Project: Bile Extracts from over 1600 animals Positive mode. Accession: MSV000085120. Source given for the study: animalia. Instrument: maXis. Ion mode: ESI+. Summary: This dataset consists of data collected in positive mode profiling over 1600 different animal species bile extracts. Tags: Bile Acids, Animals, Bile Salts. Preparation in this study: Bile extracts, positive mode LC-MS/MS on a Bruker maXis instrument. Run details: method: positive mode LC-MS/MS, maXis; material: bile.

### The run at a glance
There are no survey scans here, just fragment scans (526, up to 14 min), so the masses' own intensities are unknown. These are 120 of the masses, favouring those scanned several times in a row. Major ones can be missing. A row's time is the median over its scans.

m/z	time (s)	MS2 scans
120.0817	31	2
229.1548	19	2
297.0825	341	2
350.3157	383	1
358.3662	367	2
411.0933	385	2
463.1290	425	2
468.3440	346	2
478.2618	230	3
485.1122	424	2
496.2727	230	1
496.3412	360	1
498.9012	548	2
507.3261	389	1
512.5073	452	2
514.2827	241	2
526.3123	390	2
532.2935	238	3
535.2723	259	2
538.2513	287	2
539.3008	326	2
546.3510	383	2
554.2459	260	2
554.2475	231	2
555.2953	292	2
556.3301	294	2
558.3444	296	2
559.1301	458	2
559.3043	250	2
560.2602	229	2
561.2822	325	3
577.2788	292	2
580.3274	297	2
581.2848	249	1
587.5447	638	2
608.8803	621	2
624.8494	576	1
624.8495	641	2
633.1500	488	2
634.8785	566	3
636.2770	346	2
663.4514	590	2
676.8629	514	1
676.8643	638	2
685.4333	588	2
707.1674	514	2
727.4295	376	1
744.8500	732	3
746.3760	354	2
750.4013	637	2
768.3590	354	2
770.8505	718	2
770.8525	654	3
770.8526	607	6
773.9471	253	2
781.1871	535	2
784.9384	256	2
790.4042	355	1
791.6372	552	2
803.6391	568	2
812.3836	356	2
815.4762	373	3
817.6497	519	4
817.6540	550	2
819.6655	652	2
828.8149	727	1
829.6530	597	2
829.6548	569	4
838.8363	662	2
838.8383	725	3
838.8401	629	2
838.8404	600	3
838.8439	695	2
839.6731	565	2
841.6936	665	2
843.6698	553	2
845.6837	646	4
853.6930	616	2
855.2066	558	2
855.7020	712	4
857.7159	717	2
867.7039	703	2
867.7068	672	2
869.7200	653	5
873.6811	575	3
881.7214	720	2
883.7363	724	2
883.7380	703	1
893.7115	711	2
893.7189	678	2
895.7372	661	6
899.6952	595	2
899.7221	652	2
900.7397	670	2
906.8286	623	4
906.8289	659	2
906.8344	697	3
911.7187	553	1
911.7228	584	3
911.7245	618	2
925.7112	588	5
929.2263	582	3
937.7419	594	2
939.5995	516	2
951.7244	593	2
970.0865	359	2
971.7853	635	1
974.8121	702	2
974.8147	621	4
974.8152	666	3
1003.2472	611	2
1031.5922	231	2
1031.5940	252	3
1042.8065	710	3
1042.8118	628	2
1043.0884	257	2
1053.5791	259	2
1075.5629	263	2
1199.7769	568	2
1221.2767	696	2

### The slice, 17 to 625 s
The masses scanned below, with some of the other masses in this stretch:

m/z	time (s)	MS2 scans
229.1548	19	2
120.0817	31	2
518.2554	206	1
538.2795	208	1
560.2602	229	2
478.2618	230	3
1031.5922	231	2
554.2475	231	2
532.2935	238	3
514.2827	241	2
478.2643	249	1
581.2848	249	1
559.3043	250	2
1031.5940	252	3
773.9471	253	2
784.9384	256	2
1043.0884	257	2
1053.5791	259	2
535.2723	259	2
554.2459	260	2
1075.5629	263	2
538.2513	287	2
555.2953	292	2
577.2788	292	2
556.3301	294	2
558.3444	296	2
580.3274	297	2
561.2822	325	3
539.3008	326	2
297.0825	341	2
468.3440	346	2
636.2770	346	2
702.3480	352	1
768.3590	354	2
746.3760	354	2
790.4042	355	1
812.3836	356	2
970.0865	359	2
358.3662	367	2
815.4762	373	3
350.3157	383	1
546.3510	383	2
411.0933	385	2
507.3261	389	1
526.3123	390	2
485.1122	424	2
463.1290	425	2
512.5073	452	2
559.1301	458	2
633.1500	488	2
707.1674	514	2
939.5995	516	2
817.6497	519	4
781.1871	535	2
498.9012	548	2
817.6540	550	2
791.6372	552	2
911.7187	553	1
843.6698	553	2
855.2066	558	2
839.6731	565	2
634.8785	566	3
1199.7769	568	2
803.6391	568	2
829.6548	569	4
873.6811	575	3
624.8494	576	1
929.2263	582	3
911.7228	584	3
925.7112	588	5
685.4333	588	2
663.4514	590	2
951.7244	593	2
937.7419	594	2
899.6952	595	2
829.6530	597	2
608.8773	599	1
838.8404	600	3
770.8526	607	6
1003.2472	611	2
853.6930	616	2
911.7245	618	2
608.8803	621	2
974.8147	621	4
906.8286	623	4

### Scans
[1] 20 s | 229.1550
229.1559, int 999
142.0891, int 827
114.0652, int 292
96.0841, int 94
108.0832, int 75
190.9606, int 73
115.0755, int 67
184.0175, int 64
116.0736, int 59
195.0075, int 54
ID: Composition C11H21N2O3+; not identified further. This scan alone may not settle the call. Much of the strong signal is not assigned to this ion.

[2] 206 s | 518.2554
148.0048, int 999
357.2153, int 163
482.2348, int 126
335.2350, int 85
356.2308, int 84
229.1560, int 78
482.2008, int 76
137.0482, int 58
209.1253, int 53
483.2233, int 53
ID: Tentative composition C26H41NNaO6S+. Likely class: Steroids and steroid derivatives.
Annotated peaks: 148.0048 = C2H7NNaO3S+; 229.1560 = C14H22NaO+; 335.2350 = C22H32NaO+

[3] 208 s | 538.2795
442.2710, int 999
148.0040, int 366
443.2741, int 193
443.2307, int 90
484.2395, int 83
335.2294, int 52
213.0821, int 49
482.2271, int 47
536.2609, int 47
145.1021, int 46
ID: Tentative composition C26H45NNaO7S+. Likely class: Steroids and steroid derivatives.
Annotated peaks: 145.1021 = C11H13+

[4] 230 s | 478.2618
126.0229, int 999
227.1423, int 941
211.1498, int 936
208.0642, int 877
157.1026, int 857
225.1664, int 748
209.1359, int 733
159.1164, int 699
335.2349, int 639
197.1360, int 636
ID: Tentative composition C26H40NO5S+. May be an in-source fragment.
Annotated peaks: 126.0229 = C2H8NO3S+; 159.1164 = C12H15+; 197.1360 = C12H21S+; 208.0642 = C7H14NO4S+; 209.1359 = C13H21S+; 211.1498 = C16H19+; 225.1664 = C14H25S+; 227.1423 = C16H19O+

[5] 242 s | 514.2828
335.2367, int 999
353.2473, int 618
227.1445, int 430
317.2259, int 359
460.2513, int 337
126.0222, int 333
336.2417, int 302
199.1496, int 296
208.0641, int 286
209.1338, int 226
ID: Tentatively 7-oxo-taurodeoxycholate, CC(CCC(=O)NCCS(=O)(=O)O)C1CCC2C3C(=O)CC4CC(O)CCC4(C)C3CC(O)C12C (C26H43NO7S, [M+H]+). Likely class: Steroids and steroid derivatives.
Annotated peaks: 126.0222 = C2H8NO3S+; 199.1496 = C15H19+; 208.0641 = C7H14NO4S+; 209.1338 = C16H17+; 227.1445 = C16H19O+; 317.2259 = C24H29+; 335.2367 = C24H31O+; 353.2473 = C24H33O2+; 460.2513 = C26H38NO4S+ loss of 3 H2O
Ranked candidates for C26H43NO7S [M+H]+: 7-oxo-taurodeoxycholate, CC(CCC(=O)NCCS(=O)(=O)O)C1CCC2C3C(=O)CC4CC(O)CCC4(C)C3CC(O)C12C (0.69); something else (0.31)

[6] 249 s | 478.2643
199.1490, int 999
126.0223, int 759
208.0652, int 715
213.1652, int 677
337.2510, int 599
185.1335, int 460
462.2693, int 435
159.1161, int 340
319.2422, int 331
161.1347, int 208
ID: [M+H-2H2O]+ of C26H43NO7S; a weak lead is CC(CCC(=O)NCCS(=O)(=O)O)C1CCC2C3C(O)CC4CC(=O)CCC4(C)C3CC(O)C12C or something close to it.
Annotated peaks: 126.0223 = C2H8NO3S+; 159.1161 = C12H15+; 185.1335 = C14H17+; 199.1490 = C15H19+; 208.0652 = C7H14NO4S+; 213.1652 = C16H21+; 319.2422 = C24H31+; 337.2510 = C24H33O+

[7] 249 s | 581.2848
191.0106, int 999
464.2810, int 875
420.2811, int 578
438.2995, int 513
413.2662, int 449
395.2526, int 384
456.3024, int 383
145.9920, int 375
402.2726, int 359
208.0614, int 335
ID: No confident match or formula.

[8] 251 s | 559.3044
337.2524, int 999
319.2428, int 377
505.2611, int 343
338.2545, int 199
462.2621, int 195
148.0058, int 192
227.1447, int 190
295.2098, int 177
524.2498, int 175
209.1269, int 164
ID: Ion C27H47N2O8S+, likely [M+H]+ of C27H46N2O8S; structure open. Likely class: Steroids and steroid derivatives. This scan alone may not settle the call.
Annotated peaks: 148.0058 = C4H6NO3S+; 227.1447 = C16H19O+; 295.2098 = C18H31OS+; 505.2611 = C23H41N2O8S+ loss of C4H6
Ranked candidates for C27H46N2O8S [M+H]+: CC(CCC(=O)NC(CS(=O)(=O)O)C(N)=O)C1CCC2C3C(O)CC4CC(O)CCC4(C)C3CC(O)C12C (in silico) (0.12); something else (0.88)

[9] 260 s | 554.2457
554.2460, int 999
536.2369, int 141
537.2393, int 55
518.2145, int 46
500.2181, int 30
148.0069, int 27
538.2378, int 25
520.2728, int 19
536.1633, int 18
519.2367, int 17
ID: Losses from the precursor: H2O to 536.2369, 3 H2O to 500.2181.

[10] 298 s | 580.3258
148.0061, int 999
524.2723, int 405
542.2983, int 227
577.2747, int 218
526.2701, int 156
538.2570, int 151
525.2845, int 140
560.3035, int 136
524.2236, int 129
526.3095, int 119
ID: Ion C29H51NNaO7S+, likely [M+Na]+ of C29H51NO7S; structure open.

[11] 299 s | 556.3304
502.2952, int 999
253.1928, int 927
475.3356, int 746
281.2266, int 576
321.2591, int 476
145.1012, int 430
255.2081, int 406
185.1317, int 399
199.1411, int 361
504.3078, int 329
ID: [M+H-H2O]+ of C29H51NO8S; probably CC(CCC(O)C(C)C(=O)NCCS(=O)(=O)O)C1CCC2C3C(O)CC4CC(O)CCC4(C)C3CC(O)C12C or a near isomer. Likely class: Steroids and steroid derivatives.
Annotated peaks: 145.1012 = C11H13+; 185.1317 = C14H17+; 281.2266 = C21H29+; 502.2952 = C26H46O7S+•
Ranked candidates: CC(CCC(O)C(C)C(=O)NCCS(=O)(=O)O)C1CCC2C3C(O)CC4CC(O)CCC4(C)C3CC(O)C12C as [M+H-H2O]+ (0.28); CC(C=CCC(C)C1CCC2C3C(O)CC4CC(O)CCC4(C)C3CC(O)C12C)C(=O)NCCS(=O)(=O)O as [M+H]+ (in silico) (0.03); something else (0.69)

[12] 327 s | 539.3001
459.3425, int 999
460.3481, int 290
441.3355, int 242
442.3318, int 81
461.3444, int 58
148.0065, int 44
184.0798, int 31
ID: Ion C27H48NaO7S+, likely [M+Na]+ of C27H48O7S; structure open. Likely class: Steroids and steroid derivatives.
Annotated peaks: 441.3355 = C27H46NaO3+ loss of H2O4S; 459.3425 = C27H48NaO4+ loss of SO3

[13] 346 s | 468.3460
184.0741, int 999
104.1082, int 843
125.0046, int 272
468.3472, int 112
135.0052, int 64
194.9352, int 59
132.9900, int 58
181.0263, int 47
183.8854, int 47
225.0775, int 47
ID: Tentatively the lipid LPC O-15:0 (C23H50NO6P, [M+H]+).
Annotated peaks: 104.1082 = C5H14NO+; 181.0263 = C5H10O5P+; 184.0741 = C5H15NO4P+; 468.3472 = precursor

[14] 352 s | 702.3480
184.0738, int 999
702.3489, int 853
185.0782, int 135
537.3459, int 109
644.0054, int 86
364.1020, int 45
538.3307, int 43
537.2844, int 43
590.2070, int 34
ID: Unassigned.

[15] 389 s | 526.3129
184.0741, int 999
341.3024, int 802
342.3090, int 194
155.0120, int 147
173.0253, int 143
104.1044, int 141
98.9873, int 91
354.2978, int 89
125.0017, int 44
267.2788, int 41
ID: Tentatively the lipid LPS 18:0 (C24H48NO9P, [M+H]+).

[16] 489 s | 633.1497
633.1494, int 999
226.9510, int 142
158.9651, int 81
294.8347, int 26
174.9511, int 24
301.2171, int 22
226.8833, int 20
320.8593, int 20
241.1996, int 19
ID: Reads as siloxane background ion. This scan alone may not settle the call.

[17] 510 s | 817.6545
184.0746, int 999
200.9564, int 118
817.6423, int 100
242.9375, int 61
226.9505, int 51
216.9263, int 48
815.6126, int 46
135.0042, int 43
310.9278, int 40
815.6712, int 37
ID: Tentative composition C47H91N2NaO5P+. Another ion of the same compound would help confirm this.

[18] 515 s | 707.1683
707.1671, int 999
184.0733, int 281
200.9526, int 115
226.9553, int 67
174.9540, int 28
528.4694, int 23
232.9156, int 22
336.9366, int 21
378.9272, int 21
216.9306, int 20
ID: Reads as siloxane background ion. This scan alone may not settle the call.

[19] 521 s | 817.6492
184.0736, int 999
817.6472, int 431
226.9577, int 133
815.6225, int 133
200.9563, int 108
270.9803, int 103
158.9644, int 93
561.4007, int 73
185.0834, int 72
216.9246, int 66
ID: Tentative composition C47H91N2NaO5P+. Another ion of the same compound would help confirm this.

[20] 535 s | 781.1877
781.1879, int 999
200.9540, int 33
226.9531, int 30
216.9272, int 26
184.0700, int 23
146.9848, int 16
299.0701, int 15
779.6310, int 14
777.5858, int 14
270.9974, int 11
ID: Reads as siloxane background ion. This scan alone may not settle the call.

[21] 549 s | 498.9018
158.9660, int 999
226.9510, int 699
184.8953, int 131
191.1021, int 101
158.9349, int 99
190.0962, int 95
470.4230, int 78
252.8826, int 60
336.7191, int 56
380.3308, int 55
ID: Reads as salt cluster ion. This scan alone may not settle the call.

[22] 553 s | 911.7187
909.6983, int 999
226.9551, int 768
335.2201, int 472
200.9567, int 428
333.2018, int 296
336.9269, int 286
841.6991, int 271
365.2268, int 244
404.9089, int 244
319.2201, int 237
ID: Tentative composition C55H98NaO8+. The selected precursor is its M+2 isotope peak.

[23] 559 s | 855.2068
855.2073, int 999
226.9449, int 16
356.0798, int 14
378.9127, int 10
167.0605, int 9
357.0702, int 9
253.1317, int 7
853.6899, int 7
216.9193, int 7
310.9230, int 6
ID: Tentative composition C42H40NaO18+. This scan alone may not settle the call.
Annotated peaks: 356.0798 = C24H13NaO2+•; 855.2073 = precursor

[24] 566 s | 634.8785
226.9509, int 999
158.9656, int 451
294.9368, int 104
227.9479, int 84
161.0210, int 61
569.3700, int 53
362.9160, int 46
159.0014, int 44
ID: Reads as salt cluster ion.

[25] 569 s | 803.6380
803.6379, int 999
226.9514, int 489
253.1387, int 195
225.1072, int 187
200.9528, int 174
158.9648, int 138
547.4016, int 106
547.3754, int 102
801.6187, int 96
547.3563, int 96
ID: Not annotated.

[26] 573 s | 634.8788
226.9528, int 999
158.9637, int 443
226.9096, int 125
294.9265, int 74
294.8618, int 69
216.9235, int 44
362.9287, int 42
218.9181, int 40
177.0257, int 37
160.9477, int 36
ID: Reads as salt cluster ion.

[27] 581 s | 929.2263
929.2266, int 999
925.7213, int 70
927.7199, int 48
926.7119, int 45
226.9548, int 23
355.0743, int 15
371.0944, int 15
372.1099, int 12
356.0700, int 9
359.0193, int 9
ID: Reads as siloxane background ion. This scan alone may not settle the call.

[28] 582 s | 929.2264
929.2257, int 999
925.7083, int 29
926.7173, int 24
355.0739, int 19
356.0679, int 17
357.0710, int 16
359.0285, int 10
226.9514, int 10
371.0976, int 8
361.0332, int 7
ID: Reads as siloxane background ion. This scan alone may not settle the call.

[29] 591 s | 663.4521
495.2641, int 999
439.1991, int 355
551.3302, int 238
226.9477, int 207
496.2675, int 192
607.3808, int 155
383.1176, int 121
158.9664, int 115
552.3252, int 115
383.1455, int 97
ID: Composition C42H64O4P+; not identified further. This scan alone may not settle the call.

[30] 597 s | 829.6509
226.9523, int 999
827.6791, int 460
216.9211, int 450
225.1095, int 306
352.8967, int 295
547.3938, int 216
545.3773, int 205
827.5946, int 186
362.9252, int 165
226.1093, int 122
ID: No confident match or formula.

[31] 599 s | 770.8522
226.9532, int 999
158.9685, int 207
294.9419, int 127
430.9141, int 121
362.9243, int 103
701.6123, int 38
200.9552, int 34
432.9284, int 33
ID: Reads as salt cluster ion. This scan alone may not settle the call.

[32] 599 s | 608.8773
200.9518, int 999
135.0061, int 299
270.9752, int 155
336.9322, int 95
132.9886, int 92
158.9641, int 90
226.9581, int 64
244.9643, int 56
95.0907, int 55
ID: Reads as inorganic or metal-containing ion.

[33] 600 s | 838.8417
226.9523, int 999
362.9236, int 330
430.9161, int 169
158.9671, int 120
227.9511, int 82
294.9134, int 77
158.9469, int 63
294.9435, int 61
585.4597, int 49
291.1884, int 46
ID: Reads as salt cluster ion.

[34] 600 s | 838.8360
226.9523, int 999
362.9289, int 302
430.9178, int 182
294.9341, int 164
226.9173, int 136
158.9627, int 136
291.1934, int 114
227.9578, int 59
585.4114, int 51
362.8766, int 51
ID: Reads as salt cluster ion.

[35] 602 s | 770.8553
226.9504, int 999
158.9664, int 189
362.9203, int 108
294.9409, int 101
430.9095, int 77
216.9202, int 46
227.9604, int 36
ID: Reads as salt cluster ion.

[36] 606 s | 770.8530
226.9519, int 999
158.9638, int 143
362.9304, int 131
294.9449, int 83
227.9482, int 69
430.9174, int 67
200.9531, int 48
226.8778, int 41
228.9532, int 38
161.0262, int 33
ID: Reads as salt cluster ion.

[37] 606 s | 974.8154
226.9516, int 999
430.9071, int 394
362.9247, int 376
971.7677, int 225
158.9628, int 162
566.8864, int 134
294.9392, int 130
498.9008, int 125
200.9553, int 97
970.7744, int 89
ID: Tentative composition C63H108NO6+. This scan alone may not settle the call. Much of the strong signal is not assigned to this ion.

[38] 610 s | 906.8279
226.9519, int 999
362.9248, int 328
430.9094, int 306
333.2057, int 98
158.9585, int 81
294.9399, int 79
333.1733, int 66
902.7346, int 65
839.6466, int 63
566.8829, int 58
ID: Reads as salt cluster ion.

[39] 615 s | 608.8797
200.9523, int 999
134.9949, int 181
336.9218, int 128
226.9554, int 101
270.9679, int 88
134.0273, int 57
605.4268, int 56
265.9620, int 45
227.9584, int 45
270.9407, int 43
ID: Reads as inorganic or metal-containing ion.

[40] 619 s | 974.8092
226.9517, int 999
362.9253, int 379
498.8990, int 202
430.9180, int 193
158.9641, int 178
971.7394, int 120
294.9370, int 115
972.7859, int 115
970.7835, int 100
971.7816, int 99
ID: Tentative composition C63H108NO6+. This scan alone may not settle the call. Much of the strong signal is not assigned to this ion.

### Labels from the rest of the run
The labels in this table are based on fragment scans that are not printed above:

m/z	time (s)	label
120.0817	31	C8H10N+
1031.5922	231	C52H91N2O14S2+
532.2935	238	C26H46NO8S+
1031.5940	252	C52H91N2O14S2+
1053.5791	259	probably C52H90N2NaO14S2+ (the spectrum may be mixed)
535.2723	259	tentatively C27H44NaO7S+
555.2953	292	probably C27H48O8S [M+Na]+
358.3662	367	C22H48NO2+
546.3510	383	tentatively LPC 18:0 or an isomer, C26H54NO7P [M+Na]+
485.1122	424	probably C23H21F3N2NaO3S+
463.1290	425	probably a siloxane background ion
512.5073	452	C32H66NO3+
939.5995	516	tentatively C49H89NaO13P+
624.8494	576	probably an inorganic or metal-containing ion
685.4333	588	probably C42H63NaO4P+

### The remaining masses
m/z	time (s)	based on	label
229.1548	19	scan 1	probably C11H21N2O3+ (the spectrum may be mixed)
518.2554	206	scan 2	tentatively C26H41NNaO6S+
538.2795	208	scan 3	tentatively C26H45NNaO7S+
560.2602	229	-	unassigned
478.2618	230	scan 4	tentatively C26H40NO5S+
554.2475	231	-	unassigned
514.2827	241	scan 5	tentatively 7-oxo-taurodeoxycholate, C26H43NO7S [M+H]+
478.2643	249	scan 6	tentatively CC(CCC(=O)NCCS(=O)(=O)O)C1CCC2C3C(O)CC4CC(=O)CCC4(C)C3CC(O)C12C or an isomer, C26H43NO7S [M+H-2H2O]+
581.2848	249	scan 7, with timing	probably [M+Na]+ of the molecule that gives 559.3043 (C27H46N2O8S)
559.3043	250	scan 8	probably C27H46N2O8S [M+H]+
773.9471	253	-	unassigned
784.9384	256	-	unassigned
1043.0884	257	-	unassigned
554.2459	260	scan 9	unassigned
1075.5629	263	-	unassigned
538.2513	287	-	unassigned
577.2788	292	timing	probably [M+2Na-H]+ of the molecule that gives 555.2953 (C27H48O8S)
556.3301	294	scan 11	likely CC(CCC(O)C(C)C(=O)NCCS(=O)(=O)O)C1CCC2C3C(O)CC4CC(O)CCC4(C)C3CC(O)C12C or an isomer, C29H51NO8S [M+H-H2O]+
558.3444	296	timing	probably [M+H]+ of the molecule that gives 580.3274 (C29H51NO7S)
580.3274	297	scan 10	probably C29H51NO7S [M+Na]+
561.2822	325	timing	probably [M+2Na-H]+ of the molecule that gives 539.3008 (C27H48O7S)
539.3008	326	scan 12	probably C27H48O7S [M+Na]+
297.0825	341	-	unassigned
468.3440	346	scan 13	tentatively LPC O-15:0, C23H50NO6P [M+H]+
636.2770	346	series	likely an ethoxylated polymer, in a series 44.026 Da apart in neutral mass
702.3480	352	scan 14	unassigned
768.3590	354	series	likely an ethoxylated polymer, in a series 44.026 Da apart in neutral mass
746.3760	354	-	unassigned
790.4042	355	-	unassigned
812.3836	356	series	likely an ethoxylated polymer, in a series 44.026 Da apart in neutral mass
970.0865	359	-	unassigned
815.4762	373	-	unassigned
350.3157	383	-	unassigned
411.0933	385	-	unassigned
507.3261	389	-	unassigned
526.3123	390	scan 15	tentatively LPS 18:0, C24H48NO9P [M+H]+
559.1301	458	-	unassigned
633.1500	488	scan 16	probably a siloxane background ion
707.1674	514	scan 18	probably a siloxane background ion
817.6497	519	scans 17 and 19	tentatively C47H91N2NaO5P+
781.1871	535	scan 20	probably a siloxane background ion
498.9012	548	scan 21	probably a salt cluster ion
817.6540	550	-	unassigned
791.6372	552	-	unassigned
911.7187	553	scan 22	perhaps an isotope peak of C55H98NaO8+
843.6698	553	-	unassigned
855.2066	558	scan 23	tentatively C42H40NaO18+
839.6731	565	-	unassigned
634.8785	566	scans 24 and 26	probably a salt cluster ion
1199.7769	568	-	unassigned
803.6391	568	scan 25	unassigned
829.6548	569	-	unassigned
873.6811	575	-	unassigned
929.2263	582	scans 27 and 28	probably a siloxane background ion
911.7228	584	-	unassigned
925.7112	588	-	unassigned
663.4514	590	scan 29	probably C42H64O4P+
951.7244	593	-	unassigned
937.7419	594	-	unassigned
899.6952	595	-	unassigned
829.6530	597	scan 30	unassigned
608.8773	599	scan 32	probably an inorganic or metal-containing ion
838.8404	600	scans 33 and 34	probably a salt cluster ion
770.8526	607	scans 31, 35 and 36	probably a salt cluster ion
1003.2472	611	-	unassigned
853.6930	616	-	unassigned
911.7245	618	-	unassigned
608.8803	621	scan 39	probably an inorganic or metal-containing ion
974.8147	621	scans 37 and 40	tentatively C63H108NO6+ (the spectrum may be mixed)
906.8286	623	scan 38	probably a salt cluster ion

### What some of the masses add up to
- At 250 s, 2 masses probably come from one molecule, C27H46N2O8S: 559.3043 [M+H]+ and 581.2848 [M+Na]+.
- At 292 s, 2 masses probably come from one molecule, C27H48O8S: 555.2953 [M+Na]+ and 577.2788 [M+2Na-H]+.
- At 297 s, 2 masses probably come from one molecule, C29H51NO7S: 580.3274 [M+Na]+ and 558.3444 [M+H]+.
- At 326 s, 2 masses probably come from one molecule, C27H48O7S: 539.3008 [M+Na]+ and 561.2822 [M+2Na-H]+.